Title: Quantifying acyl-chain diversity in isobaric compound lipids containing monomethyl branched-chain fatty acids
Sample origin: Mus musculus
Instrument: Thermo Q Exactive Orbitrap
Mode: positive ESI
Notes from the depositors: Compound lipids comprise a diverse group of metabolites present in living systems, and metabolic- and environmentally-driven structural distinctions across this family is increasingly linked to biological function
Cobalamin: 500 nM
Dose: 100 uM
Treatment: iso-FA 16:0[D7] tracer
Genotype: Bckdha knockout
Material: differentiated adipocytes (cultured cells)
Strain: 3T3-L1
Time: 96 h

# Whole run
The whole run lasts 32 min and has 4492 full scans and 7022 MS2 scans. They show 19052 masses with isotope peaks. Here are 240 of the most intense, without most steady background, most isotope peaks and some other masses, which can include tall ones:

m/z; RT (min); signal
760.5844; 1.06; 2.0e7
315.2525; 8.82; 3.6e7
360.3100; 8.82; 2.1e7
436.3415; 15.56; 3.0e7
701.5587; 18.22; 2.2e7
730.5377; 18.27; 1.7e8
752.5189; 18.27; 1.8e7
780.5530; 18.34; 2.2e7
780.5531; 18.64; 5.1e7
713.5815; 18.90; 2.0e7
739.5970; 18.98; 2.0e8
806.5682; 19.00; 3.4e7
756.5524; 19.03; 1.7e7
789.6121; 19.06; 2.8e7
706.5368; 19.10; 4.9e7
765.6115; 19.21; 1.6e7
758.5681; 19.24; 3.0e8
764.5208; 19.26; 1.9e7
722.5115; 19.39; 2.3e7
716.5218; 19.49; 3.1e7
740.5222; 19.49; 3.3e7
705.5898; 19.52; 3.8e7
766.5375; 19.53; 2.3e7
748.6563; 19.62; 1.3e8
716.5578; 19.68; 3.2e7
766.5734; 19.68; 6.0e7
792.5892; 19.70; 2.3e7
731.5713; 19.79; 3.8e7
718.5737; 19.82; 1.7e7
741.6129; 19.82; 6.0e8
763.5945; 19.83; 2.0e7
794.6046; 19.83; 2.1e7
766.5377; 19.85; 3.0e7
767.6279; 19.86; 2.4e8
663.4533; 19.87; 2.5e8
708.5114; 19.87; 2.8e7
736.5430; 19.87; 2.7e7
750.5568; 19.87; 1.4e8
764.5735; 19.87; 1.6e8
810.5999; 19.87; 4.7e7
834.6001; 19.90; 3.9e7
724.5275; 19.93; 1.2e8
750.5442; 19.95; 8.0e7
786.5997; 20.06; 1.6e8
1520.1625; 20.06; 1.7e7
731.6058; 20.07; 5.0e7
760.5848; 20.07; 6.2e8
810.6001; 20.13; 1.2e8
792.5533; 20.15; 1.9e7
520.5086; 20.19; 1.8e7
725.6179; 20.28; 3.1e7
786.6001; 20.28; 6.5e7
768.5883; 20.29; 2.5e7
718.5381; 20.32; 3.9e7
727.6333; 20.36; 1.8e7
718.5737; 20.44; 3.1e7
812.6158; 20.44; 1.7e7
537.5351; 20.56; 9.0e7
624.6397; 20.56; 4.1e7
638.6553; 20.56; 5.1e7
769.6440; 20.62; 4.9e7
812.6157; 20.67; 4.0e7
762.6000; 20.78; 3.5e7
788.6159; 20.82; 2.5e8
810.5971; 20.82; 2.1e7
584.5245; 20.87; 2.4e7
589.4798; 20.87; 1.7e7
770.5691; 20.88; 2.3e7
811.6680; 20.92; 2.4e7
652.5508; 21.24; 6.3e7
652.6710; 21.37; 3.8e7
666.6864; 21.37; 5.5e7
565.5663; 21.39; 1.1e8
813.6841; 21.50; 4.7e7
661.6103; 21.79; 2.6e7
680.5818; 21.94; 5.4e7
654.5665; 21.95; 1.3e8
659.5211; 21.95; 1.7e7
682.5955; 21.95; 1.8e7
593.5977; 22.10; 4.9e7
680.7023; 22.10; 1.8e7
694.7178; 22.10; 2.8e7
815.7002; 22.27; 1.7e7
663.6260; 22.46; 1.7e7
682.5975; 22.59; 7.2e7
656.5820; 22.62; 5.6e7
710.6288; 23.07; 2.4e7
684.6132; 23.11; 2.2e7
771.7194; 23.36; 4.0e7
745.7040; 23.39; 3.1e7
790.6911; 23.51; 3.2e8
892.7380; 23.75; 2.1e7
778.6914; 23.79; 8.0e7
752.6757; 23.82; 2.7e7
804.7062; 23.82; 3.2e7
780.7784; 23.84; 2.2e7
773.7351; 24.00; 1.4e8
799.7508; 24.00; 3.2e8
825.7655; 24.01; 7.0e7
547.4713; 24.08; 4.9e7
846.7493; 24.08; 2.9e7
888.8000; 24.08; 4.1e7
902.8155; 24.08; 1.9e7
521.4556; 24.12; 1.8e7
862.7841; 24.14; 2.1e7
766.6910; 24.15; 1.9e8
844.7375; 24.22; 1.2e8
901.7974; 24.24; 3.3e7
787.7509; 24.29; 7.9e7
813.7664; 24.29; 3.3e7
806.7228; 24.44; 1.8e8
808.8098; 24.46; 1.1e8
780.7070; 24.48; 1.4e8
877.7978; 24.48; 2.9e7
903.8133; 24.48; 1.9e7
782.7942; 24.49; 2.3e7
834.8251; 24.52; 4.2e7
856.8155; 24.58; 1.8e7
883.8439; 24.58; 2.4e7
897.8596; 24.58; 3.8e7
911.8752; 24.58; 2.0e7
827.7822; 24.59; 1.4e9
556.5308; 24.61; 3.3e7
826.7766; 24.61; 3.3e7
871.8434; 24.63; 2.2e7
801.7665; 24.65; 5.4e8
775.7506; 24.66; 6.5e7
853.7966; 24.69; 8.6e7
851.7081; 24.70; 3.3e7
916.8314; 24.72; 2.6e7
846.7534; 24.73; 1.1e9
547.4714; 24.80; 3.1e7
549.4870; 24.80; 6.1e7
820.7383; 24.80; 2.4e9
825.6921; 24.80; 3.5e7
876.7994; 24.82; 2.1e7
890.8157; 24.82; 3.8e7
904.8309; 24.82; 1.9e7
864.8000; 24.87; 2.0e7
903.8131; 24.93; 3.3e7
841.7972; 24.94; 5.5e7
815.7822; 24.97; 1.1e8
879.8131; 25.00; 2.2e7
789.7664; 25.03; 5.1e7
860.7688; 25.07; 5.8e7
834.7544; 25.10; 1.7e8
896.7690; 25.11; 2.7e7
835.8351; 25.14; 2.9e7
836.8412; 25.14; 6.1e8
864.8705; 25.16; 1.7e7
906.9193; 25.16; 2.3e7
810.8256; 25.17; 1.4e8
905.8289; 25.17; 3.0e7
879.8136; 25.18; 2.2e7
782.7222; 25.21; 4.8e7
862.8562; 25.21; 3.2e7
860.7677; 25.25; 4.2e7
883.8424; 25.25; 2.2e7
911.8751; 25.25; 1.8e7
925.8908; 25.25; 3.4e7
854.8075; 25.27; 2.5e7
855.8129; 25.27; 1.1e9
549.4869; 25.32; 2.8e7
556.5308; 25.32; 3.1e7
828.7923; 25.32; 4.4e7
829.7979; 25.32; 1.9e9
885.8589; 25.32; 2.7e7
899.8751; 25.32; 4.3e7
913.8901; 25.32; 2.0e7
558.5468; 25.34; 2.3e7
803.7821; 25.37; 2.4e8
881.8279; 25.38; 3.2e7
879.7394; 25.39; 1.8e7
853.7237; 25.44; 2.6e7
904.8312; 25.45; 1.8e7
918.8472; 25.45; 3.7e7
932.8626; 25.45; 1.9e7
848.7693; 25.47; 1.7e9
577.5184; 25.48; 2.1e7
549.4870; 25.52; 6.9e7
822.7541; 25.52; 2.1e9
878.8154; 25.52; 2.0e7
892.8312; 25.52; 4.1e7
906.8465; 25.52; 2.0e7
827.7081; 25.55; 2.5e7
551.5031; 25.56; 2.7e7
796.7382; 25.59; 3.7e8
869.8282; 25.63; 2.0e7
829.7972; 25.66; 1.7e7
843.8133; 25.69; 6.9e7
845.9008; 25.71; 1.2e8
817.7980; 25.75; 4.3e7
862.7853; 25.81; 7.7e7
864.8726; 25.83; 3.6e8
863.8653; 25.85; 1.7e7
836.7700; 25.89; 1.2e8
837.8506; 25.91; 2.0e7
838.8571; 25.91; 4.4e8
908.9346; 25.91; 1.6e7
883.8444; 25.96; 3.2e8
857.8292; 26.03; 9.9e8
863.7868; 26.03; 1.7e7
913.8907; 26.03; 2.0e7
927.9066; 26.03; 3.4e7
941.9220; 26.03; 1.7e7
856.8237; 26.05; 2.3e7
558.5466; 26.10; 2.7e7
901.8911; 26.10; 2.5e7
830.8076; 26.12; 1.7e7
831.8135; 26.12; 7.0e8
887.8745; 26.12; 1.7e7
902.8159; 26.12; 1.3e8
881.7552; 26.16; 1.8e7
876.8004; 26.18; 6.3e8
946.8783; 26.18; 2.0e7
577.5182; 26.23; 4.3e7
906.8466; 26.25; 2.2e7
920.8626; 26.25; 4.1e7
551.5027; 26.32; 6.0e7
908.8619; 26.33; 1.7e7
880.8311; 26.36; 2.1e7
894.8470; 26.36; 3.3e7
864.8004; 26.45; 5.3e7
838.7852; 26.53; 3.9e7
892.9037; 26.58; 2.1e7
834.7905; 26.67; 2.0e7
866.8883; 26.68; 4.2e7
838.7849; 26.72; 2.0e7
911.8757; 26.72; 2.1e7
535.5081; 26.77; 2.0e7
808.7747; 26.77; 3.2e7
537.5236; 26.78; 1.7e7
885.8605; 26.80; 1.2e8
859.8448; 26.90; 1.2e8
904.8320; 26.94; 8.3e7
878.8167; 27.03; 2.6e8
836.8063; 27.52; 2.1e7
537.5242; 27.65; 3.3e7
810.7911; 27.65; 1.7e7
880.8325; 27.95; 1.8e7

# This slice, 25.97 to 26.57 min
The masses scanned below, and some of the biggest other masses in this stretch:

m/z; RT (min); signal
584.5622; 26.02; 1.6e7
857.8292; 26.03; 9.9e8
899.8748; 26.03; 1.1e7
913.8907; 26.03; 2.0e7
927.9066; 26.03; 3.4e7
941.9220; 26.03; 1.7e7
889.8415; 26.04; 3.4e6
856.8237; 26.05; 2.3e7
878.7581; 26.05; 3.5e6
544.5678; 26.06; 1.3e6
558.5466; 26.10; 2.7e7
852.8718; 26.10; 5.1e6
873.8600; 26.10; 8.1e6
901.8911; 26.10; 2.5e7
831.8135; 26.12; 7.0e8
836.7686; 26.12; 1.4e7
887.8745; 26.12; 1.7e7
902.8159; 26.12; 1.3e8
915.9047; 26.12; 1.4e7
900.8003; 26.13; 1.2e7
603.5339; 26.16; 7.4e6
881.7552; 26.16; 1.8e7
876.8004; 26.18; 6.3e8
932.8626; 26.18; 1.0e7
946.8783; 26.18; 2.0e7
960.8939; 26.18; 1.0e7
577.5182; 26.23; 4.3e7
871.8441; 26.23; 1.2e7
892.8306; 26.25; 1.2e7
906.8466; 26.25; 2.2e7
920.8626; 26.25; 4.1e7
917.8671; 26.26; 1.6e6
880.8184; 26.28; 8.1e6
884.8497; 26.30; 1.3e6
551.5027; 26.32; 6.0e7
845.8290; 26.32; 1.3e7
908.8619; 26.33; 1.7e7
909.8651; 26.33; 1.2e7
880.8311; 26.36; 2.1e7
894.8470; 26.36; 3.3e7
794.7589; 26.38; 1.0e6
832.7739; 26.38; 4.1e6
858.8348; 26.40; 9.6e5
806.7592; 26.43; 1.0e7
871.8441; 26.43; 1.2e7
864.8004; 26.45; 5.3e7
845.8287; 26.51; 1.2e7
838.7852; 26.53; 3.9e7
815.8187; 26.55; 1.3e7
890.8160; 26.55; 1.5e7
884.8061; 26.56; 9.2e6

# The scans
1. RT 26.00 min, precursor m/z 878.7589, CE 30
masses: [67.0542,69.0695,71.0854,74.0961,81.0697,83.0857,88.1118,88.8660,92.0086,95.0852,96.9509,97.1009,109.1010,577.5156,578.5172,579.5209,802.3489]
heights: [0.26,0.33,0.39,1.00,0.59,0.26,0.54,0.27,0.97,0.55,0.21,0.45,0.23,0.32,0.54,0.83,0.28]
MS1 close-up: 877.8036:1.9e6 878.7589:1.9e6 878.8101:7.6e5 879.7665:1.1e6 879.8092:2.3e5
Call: Fragments with one fitting formula: 109.1010 C8H13+, 97.1009 C7H13+, 95.0852 C7H11+, 88.1118 C5H14N+, 83.0857 C6H11+, 81.0697 C6H9+, 74.0961 C4H12N+, 71.0854 C5H11+, 69.0695 C5H9+, 67.0542 C5H7+.

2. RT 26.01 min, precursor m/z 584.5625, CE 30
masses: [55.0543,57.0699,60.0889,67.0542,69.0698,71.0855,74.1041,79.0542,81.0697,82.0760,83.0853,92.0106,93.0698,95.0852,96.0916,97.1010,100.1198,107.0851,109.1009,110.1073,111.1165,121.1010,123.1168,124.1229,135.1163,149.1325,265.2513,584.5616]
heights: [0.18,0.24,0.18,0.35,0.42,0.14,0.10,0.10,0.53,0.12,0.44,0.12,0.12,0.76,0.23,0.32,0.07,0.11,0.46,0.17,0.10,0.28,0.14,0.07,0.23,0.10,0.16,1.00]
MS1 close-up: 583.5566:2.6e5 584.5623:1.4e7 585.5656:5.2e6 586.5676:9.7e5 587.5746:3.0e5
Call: Fragments with one fitting formula: 149.1325 C11H17+, 135.1163 C10H15+, 123.1168 C9H15+, 121.1010 C9H13+, 111.1165 C8H15+, 109.1009 C8H13+, 107.0851 C8H11+, 97.1010 C7H13+, 95.0852 C7H11+, 93.0698 C7H9+, 83.0853 C6H11+, 81.0697 C6H9+, 79.0542 C6H7+, 71.0855 C5H11+, 69.0698 C5H9+, 67.0542 C5H7+, 57.0699 C4H9+, 55.0543 C4H7+. Formula candidates: C36H74NO4+ 0.43.

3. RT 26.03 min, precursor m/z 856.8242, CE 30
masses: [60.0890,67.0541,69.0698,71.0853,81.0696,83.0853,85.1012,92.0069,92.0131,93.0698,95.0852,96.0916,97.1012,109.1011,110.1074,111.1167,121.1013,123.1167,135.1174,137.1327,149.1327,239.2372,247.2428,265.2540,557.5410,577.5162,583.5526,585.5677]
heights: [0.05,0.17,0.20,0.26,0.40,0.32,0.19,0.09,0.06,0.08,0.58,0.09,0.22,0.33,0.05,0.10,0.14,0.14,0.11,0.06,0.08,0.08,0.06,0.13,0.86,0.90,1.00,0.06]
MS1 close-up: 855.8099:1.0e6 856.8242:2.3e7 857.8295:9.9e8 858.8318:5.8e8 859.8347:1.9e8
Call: Fragments with one fitting formula: 137.1327 C10H17+, 123.1167 C9H15+, 121.1013 C9H13+, 111.1167 C8H15+, 109.1011 C8H13+, 97.1012 C7H13+, 95.0852 C7H11+, 93.0698 C7H9+, 85.1012 C6H13+, 83.0853 C6H11+, 81.0696 C6H9+, 71.0853 C5H11+, 69.0698 C5H9+, 67.0541 C5H7+.

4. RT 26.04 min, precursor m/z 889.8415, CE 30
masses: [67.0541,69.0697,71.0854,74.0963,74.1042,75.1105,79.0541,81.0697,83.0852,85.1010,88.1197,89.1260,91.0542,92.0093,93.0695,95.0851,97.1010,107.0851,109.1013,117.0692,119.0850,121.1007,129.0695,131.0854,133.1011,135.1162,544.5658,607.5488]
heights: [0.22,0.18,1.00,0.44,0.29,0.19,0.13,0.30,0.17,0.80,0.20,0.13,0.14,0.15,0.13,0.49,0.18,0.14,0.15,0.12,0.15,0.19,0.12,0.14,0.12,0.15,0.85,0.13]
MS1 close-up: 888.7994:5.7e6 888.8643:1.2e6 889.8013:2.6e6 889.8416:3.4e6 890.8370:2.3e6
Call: Fragments with one fitting formula: 135.1162 C10H15+, 133.1011 C10H13+, 131.0854 C10H11+, 129.0695 C10H9+, 121.1007 C9H13+, 119.0850 C9H11+, 117.0692 C9H9+, 109.1013 C8H13+, 107.0851 C8H11+, 97.1010 C7H13+, 95.0851 C7H11+, 93.0695 C7H9+, 91.0542 C7H7+, 85.1010 C6H13+, 83.0852 C6H11+, 81.0697 C6H9+, 79.0541 C6H7+, 74.0963 C4H12N+, 71.0854 C5H11+, 69.0697 C5H9+, 67.0541 C5H7+.

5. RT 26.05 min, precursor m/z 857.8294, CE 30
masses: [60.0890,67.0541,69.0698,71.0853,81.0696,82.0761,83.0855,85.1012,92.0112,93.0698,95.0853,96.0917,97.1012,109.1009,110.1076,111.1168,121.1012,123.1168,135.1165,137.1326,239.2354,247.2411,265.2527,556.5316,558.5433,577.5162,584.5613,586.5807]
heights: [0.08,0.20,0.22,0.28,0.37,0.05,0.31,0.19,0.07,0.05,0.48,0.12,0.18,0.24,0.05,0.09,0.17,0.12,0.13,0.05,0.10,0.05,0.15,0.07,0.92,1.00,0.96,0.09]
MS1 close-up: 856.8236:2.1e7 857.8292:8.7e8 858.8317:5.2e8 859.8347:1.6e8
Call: Fragments with one fitting formula: 137.1326 C10H17+, 135.1165 C10H15+, 123.1168 C9H15+, 121.1012 C9H13+, 111.1168 C8H15+, 109.1009 C8H13+, 97.1012 C7H13+, 95.0853 C7H11+, 93.0698 C7H9+, 85.1012 C6H13+, 83.0855 C6H11+, 81.0696 C6H9+, 71.0853 C5H11+, 69.0698 C5H9+, 67.0541 C5H7+.

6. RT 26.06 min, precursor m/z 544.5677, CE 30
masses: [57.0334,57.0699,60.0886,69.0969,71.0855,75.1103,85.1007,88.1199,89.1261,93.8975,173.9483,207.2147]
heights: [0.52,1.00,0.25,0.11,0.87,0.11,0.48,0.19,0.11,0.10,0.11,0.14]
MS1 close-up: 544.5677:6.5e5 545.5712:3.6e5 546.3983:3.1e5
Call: Fragments with one fitting formula: 85.1007 C6H13+, 71.0855 C5H11+, 57.0699 C4H9+, 57.0334 C3H5O+.

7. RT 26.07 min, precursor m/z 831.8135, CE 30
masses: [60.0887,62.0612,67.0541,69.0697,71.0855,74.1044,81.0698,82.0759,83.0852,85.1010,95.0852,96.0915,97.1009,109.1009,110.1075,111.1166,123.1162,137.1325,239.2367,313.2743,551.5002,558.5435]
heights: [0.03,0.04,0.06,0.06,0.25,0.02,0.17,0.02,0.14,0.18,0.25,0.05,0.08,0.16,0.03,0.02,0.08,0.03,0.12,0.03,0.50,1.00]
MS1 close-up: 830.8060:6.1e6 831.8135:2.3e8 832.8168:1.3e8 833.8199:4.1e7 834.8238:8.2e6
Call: Fragments with one fitting formula: 123.1162 C9H15+, 109.1009 C8H13+, 97.1009 C7H13+, 95.0852 C7H11+, 85.1010 C6H13+, 83.0852 C6H11+, 81.0698 C6H9+, 71.0855 C5H11+, 69.0697 C5H9+, 67.0541 C5H7+.

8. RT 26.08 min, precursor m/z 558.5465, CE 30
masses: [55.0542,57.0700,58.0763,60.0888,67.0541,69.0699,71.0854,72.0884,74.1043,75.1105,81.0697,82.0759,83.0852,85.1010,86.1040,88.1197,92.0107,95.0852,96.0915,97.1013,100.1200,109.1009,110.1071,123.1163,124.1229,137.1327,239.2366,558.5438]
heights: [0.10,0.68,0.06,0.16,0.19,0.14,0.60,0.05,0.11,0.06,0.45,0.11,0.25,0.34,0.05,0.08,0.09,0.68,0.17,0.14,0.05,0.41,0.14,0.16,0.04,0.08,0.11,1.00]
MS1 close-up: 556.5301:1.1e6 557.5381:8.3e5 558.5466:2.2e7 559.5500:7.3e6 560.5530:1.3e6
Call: Fragments with one fitting formula: 137.1327 C10H17+, 123.1163 C9H15+, 109.1009 C8H13+, 97.1013 C7H13+, 95.0852 C7H11+, 85.1010 C6H13+, 83.0852 C6H11+, 81.0697 C6H9+, 71.0854 C5H11+, 69.0699 C5H9+, 67.0541 C5H7+, 57.0700 C4H9+, 55.0542 C4H7+. Formula candidates: C34H72NO4+ 0.45.

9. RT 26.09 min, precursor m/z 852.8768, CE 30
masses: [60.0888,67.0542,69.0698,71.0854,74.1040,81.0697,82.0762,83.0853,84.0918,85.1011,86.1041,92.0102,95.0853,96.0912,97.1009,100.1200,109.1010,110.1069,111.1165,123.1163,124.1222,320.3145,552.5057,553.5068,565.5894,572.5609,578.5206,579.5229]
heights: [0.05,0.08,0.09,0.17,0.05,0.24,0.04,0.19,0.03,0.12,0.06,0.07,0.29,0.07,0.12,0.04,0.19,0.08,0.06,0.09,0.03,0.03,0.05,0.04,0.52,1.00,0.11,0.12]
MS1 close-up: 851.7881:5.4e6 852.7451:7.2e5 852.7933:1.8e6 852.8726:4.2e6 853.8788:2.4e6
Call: Fragments with one fitting formula: 123.1163 C9H15+, 111.1165 C8H15+, 109.1010 C8H13+, 97.1009 C7H13+, 95.0853 C7H11+, 85.1011 C6H13+, 83.0853 C6H11+, 81.0697 C6H9+, 71.0854 C5H11+, 69.0698 C5H9+, 67.0542 C5H7+.

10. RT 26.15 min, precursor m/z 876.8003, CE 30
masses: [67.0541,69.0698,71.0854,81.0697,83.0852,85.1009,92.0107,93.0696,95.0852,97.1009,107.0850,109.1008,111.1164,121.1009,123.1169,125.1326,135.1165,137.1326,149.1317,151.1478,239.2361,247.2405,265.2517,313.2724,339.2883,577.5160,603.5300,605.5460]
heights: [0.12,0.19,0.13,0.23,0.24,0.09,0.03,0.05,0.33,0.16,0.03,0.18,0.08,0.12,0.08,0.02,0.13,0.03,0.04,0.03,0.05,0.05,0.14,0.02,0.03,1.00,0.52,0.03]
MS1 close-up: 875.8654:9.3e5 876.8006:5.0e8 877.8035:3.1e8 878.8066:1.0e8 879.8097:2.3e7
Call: triacylglycerol; TG 52:2; C55H102O6; [M+NH4]+.
Assigned peaks: m/z 67.0541 C5H7+; m/z 69.0698 C5H9+; m/z 71.0854 C5H11+; m/z 81.0697 C6H9+; m/z 83.0852 C6H11+; m/z 85.1009 C6H13+; m/z 93.0696 C7H9+; m/z 95.0852 C7H11+; m/z 97.1009 C7H13+; m/z 109.1008 C8H13+; m/z 111.1164 C8H15+; m/z 121.1009 C9H13+; m/z 123.1169 C9H15+; m/z 135.1165 C10H15+; m/z 149.1317 C11H17+; m/z 239.2361 C16H31O+; m/z 247.2405 C18H31+; m/z 265.2517 C18H33O+; m/z 577.5160 C37H69O4+

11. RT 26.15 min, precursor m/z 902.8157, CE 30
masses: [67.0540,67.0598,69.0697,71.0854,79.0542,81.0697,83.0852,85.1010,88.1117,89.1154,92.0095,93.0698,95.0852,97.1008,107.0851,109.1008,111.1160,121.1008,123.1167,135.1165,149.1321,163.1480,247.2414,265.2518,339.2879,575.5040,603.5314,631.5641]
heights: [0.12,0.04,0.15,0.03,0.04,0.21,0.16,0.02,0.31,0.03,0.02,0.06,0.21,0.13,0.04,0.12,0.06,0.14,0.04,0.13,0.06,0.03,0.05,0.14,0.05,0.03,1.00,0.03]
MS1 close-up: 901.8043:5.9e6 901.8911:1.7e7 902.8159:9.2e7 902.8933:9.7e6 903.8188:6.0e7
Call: Composition C57H108NO6+; not identified further. Estimated probability 0.99.
Assigned peaks: m/z 67.0540 C5H7+; m/z 69.0697 C5H9+; m/z 81.0697 C6H9+; m/z 83.0852 C6H11+; m/z 93.0698 C7H9+; m/z 95.0852 C7H11+; m/z 97.1008 C7H13+; m/z 107.0851 C8H11+; m/z 109.1008 C8H13+; m/z 111.1160 C8H15+; m/z 121.1008 C9H13+; m/z 123.1167 C9H15+; m/z 135.1165 C10H15+; m/z 149.1321 C11H17+; m/z 247.2414 C18H31+; m/z 265.2518 C18H33O+; m/z 339.2879 C21H39O3+; m/z 603.5314 C39H71O4+

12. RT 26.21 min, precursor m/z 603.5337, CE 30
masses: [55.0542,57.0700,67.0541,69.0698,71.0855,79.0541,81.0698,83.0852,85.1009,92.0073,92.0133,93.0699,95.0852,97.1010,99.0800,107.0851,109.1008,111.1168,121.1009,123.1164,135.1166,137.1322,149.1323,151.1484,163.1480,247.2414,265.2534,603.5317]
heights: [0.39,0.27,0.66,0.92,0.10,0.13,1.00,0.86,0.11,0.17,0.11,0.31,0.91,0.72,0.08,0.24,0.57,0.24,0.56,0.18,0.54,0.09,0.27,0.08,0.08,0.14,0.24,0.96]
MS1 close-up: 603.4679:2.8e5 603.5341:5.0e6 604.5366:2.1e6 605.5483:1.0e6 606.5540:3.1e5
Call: Composition C39H71O4+; not identified further. Estimated probability 1.00. Class: Glycerolipids.
Assigned peaks: m/z 55.0542 C4H7+; m/z 57.0700 C4H9+; m/z 67.0541 C5H7+; m/z 69.0698 C5H9+; m/z 71.0855 C5H11+; m/z 79.0541 C6H7+; m/z 81.0698 C6H9+; m/z 83.0852 C6H11+; m/z 85.1009 C6H13+; m/z 93.0699 C7H9+; m/z 95.0852 C7H11+; m/z 97.1010 C7H13+; m/z 99.0800 C6H11O+; m/z 107.0851 C8H11+; m/z 109.1008 C8H13+; m/z 111.1168 C8H15+; m/z 121.1009 C9H13+; m/z 123.1164 C9H15+; m/z 135.1166 C10H15+; m/z 137.1322 C10H17+; m/z 149.1323 C11H17+; m/z 151.1484 C11H19+; m/z 163.1480 C12H19+; m/z 247.2414 C18H31+; m/z 603.5317 C39H71O4+ precursor

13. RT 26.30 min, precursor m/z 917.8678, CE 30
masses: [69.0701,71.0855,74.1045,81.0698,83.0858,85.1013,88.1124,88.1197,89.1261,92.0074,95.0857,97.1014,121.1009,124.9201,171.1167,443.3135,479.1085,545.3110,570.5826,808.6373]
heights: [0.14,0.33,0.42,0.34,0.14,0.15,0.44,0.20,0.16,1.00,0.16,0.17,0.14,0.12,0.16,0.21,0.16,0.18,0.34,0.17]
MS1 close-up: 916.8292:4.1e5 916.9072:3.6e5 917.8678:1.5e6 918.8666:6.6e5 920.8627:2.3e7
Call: Fragments with one fitting formula: 171.1167 C13H15+, 121.1009 C9H13+, 97.1014 C7H13+, 95.0857 C7H11+, 88.1124 C5H14N+, 85.1013 C6H13+, 83.0858 C6H11+, 81.0698 C6H9+, 71.0855 C5H11+, 69.0701 C5H9+.

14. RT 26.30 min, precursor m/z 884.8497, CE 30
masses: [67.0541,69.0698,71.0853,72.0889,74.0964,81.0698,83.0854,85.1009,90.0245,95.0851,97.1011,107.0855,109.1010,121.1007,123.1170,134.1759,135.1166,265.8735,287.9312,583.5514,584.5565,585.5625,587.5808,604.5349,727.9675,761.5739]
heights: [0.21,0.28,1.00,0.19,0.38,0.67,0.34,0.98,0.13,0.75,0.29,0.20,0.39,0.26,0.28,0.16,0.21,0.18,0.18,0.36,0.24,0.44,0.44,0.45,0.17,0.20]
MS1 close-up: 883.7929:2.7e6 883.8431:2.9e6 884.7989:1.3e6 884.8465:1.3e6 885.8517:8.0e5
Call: Fragments with one fitting formula: 135.1166 C10H15+, 123.1170 C9H15+, 121.1007 C9H13+, 109.1010 C8H13+, 107.0855 C8H11+, 97.1011 C7H13+, 95.0851 C7H11+, 85.1009 C6H13+, 83.0854 C6H11+, 81.0698 C6H9+, 74.0964 C4H12N+, 71.0853 C5H11+, 69.0698 C5H9+, 67.0541 C5H7+. The spectrum may be mixed.

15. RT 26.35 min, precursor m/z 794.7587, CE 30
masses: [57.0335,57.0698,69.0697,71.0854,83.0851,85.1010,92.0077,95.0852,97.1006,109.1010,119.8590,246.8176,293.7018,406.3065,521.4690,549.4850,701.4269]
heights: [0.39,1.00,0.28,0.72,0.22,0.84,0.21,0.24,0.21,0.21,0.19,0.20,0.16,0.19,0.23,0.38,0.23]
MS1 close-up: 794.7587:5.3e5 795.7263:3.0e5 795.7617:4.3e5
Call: Ion C50H100NO5+, likely [M+NH4]+ of C50H96O5; structure open. Estimated probability 0.95. Class: Glycerolipids.
Assigned peaks: m/z 57.0335 C3H5O+; m/z 57.0698 C4H9+; m/z 69.0697 C5H9+; m/z 71.0854 C5H11+; m/z 83.0851 C6H11+; m/z 85.1010 C6H13+; m/z 95.0852 C7H11+; m/z 97.1006 C7H13+; m/z 109.1010 C8H13+

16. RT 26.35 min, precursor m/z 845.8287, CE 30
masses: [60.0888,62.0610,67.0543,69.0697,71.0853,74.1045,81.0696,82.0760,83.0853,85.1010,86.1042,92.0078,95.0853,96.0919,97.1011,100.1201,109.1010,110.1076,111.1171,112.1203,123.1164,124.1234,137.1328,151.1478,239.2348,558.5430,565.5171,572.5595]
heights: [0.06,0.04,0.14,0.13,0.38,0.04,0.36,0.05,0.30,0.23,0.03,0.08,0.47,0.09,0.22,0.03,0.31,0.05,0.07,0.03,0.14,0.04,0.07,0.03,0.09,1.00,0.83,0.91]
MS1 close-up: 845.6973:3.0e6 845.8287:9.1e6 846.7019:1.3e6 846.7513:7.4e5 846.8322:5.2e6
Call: Fragments with one fitting formula: 123.1164 C9H15+, 111.1171 C8H15+, 109.1010 C8H13+, 97.1011 C7H13+, 95.0853 C7H11+, 85.1010 C6H13+, 83.0853 C6H11+, 81.0696 C6H9+, 71.0853 C5H11+, 69.0697 C5H9+, 67.0543 C5H7+.

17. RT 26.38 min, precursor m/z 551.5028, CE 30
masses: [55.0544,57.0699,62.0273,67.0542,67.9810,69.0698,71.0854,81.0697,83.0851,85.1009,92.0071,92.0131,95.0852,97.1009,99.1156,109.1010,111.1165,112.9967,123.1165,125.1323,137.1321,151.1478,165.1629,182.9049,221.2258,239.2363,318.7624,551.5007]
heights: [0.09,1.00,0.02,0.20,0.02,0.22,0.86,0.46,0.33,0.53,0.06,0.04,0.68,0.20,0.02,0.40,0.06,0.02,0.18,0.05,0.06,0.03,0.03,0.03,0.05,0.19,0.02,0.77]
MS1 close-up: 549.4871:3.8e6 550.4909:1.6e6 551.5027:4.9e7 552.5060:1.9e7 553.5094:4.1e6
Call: Composition C35H67O4+; not identified further. Estimated probability 1.00. Class: Glycerolipids.
Assigned peaks: m/z 55.0544 C4H7+; m/z 57.0699 C4H9+; m/z 67.0542 C5H7+; m/z 69.0698 C5H9+; m/z 71.0854 C5H11+; m/z 81.0697 C6H9+; m/z 83.0851 C6H11+; m/z 85.1009 C6H13+; m/z 95.0852 C7H11+; m/z 97.1009 C7H13+; m/z 109.1010 C8H13+; m/z 111.1165 C8H15+; m/z 123.1165 C9H15+; m/z 125.1323 C9H17+; m/z 137.1321 C10H17+; m/z 221.2258 C16H29+; m/z 239.2363 C16H31O+; m/z 551.5007 C35H67O4+ precursor

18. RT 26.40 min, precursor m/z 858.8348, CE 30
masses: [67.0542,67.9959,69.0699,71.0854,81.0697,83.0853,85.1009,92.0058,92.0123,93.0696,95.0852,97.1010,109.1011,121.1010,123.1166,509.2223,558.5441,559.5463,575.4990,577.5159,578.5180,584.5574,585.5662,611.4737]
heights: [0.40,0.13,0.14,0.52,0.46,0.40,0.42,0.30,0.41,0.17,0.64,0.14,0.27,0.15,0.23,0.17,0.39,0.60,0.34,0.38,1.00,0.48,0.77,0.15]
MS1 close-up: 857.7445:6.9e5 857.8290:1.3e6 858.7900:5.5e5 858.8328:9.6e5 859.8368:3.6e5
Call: Fragments with one fitting formula: 123.1166 C9H15+, 121.1010 C9H13+, 109.1011 C8H13+, 97.1010 C7H13+, 95.0852 C7H11+, 93.0696 C7H9+, 85.1009 C6H13+, 83.0853 C6H11+, 81.0697 C6H9+, 71.0854 C5H11+, 69.0699 C5H9+, 67.0542 C5H7+.

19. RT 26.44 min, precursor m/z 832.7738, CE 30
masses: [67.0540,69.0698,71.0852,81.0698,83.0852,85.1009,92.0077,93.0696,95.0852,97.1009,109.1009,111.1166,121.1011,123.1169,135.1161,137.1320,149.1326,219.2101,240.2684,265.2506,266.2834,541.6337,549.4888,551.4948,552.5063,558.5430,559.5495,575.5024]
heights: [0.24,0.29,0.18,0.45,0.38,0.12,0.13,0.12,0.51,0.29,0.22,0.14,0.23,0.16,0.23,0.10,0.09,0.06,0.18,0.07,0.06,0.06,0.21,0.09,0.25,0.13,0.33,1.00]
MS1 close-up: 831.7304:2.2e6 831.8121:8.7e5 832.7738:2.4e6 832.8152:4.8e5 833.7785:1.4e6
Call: Ion formula probably C53H102NO5+.
Assigned peaks: m/z 67.0540 C5H7+; m/z 69.0698 C5H9+; m/z 71.0852 C5H11+; m/z 81.0698 C6H9+; m/z 83.0852 C6H11+; m/z 85.1009 C6H13+; m/z 93.0696 C7H9+; m/z 95.0852 C7H11+; m/z 97.1009 C7H13+; m/z 109.1009 C8H13+; m/z 111.1166 C8H15+; m/z 121.1011 C9H13+; m/z 123.1169 C9H15+; m/z 135.1161 C10H15+; m/z 137.1320 C10H17+; m/z 149.1326 C11H17+; m/z 219.2101 C16H27+; m/z 240.2684 C16H34N+; m/z 266.2834 C18H36N+; m/z 558.5430 C34H72NO4+; m/z 575.5024 C37H67O4+

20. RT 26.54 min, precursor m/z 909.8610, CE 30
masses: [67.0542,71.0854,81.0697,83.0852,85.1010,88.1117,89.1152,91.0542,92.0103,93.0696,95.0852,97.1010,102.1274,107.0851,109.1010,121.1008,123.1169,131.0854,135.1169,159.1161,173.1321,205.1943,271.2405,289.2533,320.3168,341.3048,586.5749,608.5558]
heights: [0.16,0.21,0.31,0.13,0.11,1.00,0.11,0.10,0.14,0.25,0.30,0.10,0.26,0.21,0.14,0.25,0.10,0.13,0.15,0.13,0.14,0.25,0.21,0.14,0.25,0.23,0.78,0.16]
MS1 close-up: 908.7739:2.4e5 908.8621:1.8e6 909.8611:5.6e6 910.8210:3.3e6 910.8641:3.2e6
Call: Fragments with one fitting formula: 173.1321 C13H17+, 159.1161 C12H15+, 135.1169 C10H15+, 131.0854 C10H11+, 123.1169 C9H15+, 121.1008 C9H13+, 109.1010 C8H13+, 107.0851 C8H11+, 102.1274 C6H16N+, 97.1010 C7H13+, 95.0852 C7H11+, 93.0696 C7H9+, 91.0542 C7H7+, 88.1117 C5H14N+, 85.1010 C6H13+, 83.0852 C6H11+, 81.0697 C6H9+, 71.0854 C5H11+, 67.0542 C5H7+.

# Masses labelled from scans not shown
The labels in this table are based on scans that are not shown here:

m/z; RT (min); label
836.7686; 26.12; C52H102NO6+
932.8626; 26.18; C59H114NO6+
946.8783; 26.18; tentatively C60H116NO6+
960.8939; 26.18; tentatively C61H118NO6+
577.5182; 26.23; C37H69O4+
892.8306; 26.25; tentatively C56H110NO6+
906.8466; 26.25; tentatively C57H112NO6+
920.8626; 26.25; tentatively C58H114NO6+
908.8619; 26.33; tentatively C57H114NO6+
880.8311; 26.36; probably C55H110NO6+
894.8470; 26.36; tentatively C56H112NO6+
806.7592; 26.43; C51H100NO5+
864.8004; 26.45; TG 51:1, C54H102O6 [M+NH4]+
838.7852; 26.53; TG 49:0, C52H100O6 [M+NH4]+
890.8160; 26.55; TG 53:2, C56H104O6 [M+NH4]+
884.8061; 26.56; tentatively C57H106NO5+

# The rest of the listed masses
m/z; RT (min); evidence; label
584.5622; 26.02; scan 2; not assigned
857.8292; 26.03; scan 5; not assigned
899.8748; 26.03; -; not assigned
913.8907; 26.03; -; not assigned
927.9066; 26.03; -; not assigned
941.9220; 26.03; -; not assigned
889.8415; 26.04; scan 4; not assigned
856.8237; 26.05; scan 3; not assigned
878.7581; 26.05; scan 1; not assigned
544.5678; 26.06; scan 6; not assigned
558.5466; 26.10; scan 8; not assigned
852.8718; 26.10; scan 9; not assigned
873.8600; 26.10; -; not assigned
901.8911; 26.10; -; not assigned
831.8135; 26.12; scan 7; not assigned
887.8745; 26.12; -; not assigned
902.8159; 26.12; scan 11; C57H108NO6+
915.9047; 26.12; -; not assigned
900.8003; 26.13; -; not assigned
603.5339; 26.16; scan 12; C39H71O4+
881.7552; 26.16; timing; probably [M+Na]+ of the molecule that gives 876.8004 (TG 52:2)
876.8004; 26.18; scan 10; TG 52:2, C55H102O6 [M+NH4]+
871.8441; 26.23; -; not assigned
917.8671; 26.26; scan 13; not assigned
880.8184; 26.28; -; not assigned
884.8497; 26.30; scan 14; not assigned
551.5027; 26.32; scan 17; C35H67O4+
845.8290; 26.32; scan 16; not assigned
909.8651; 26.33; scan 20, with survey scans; probably an isotope peak of 908.8619
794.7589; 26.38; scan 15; probably C50H96O5 [M+NH4]+
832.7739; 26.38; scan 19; tentatively C53H102NO5+
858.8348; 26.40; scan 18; not assigned
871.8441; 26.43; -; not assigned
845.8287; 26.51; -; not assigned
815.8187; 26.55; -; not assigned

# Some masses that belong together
- At 26.18 min, 2 masses probably come from one molecule, TG 52:2 (C55H102O6): 876.8004 [M+NH4]+ and 881.7552 [M+Na]+.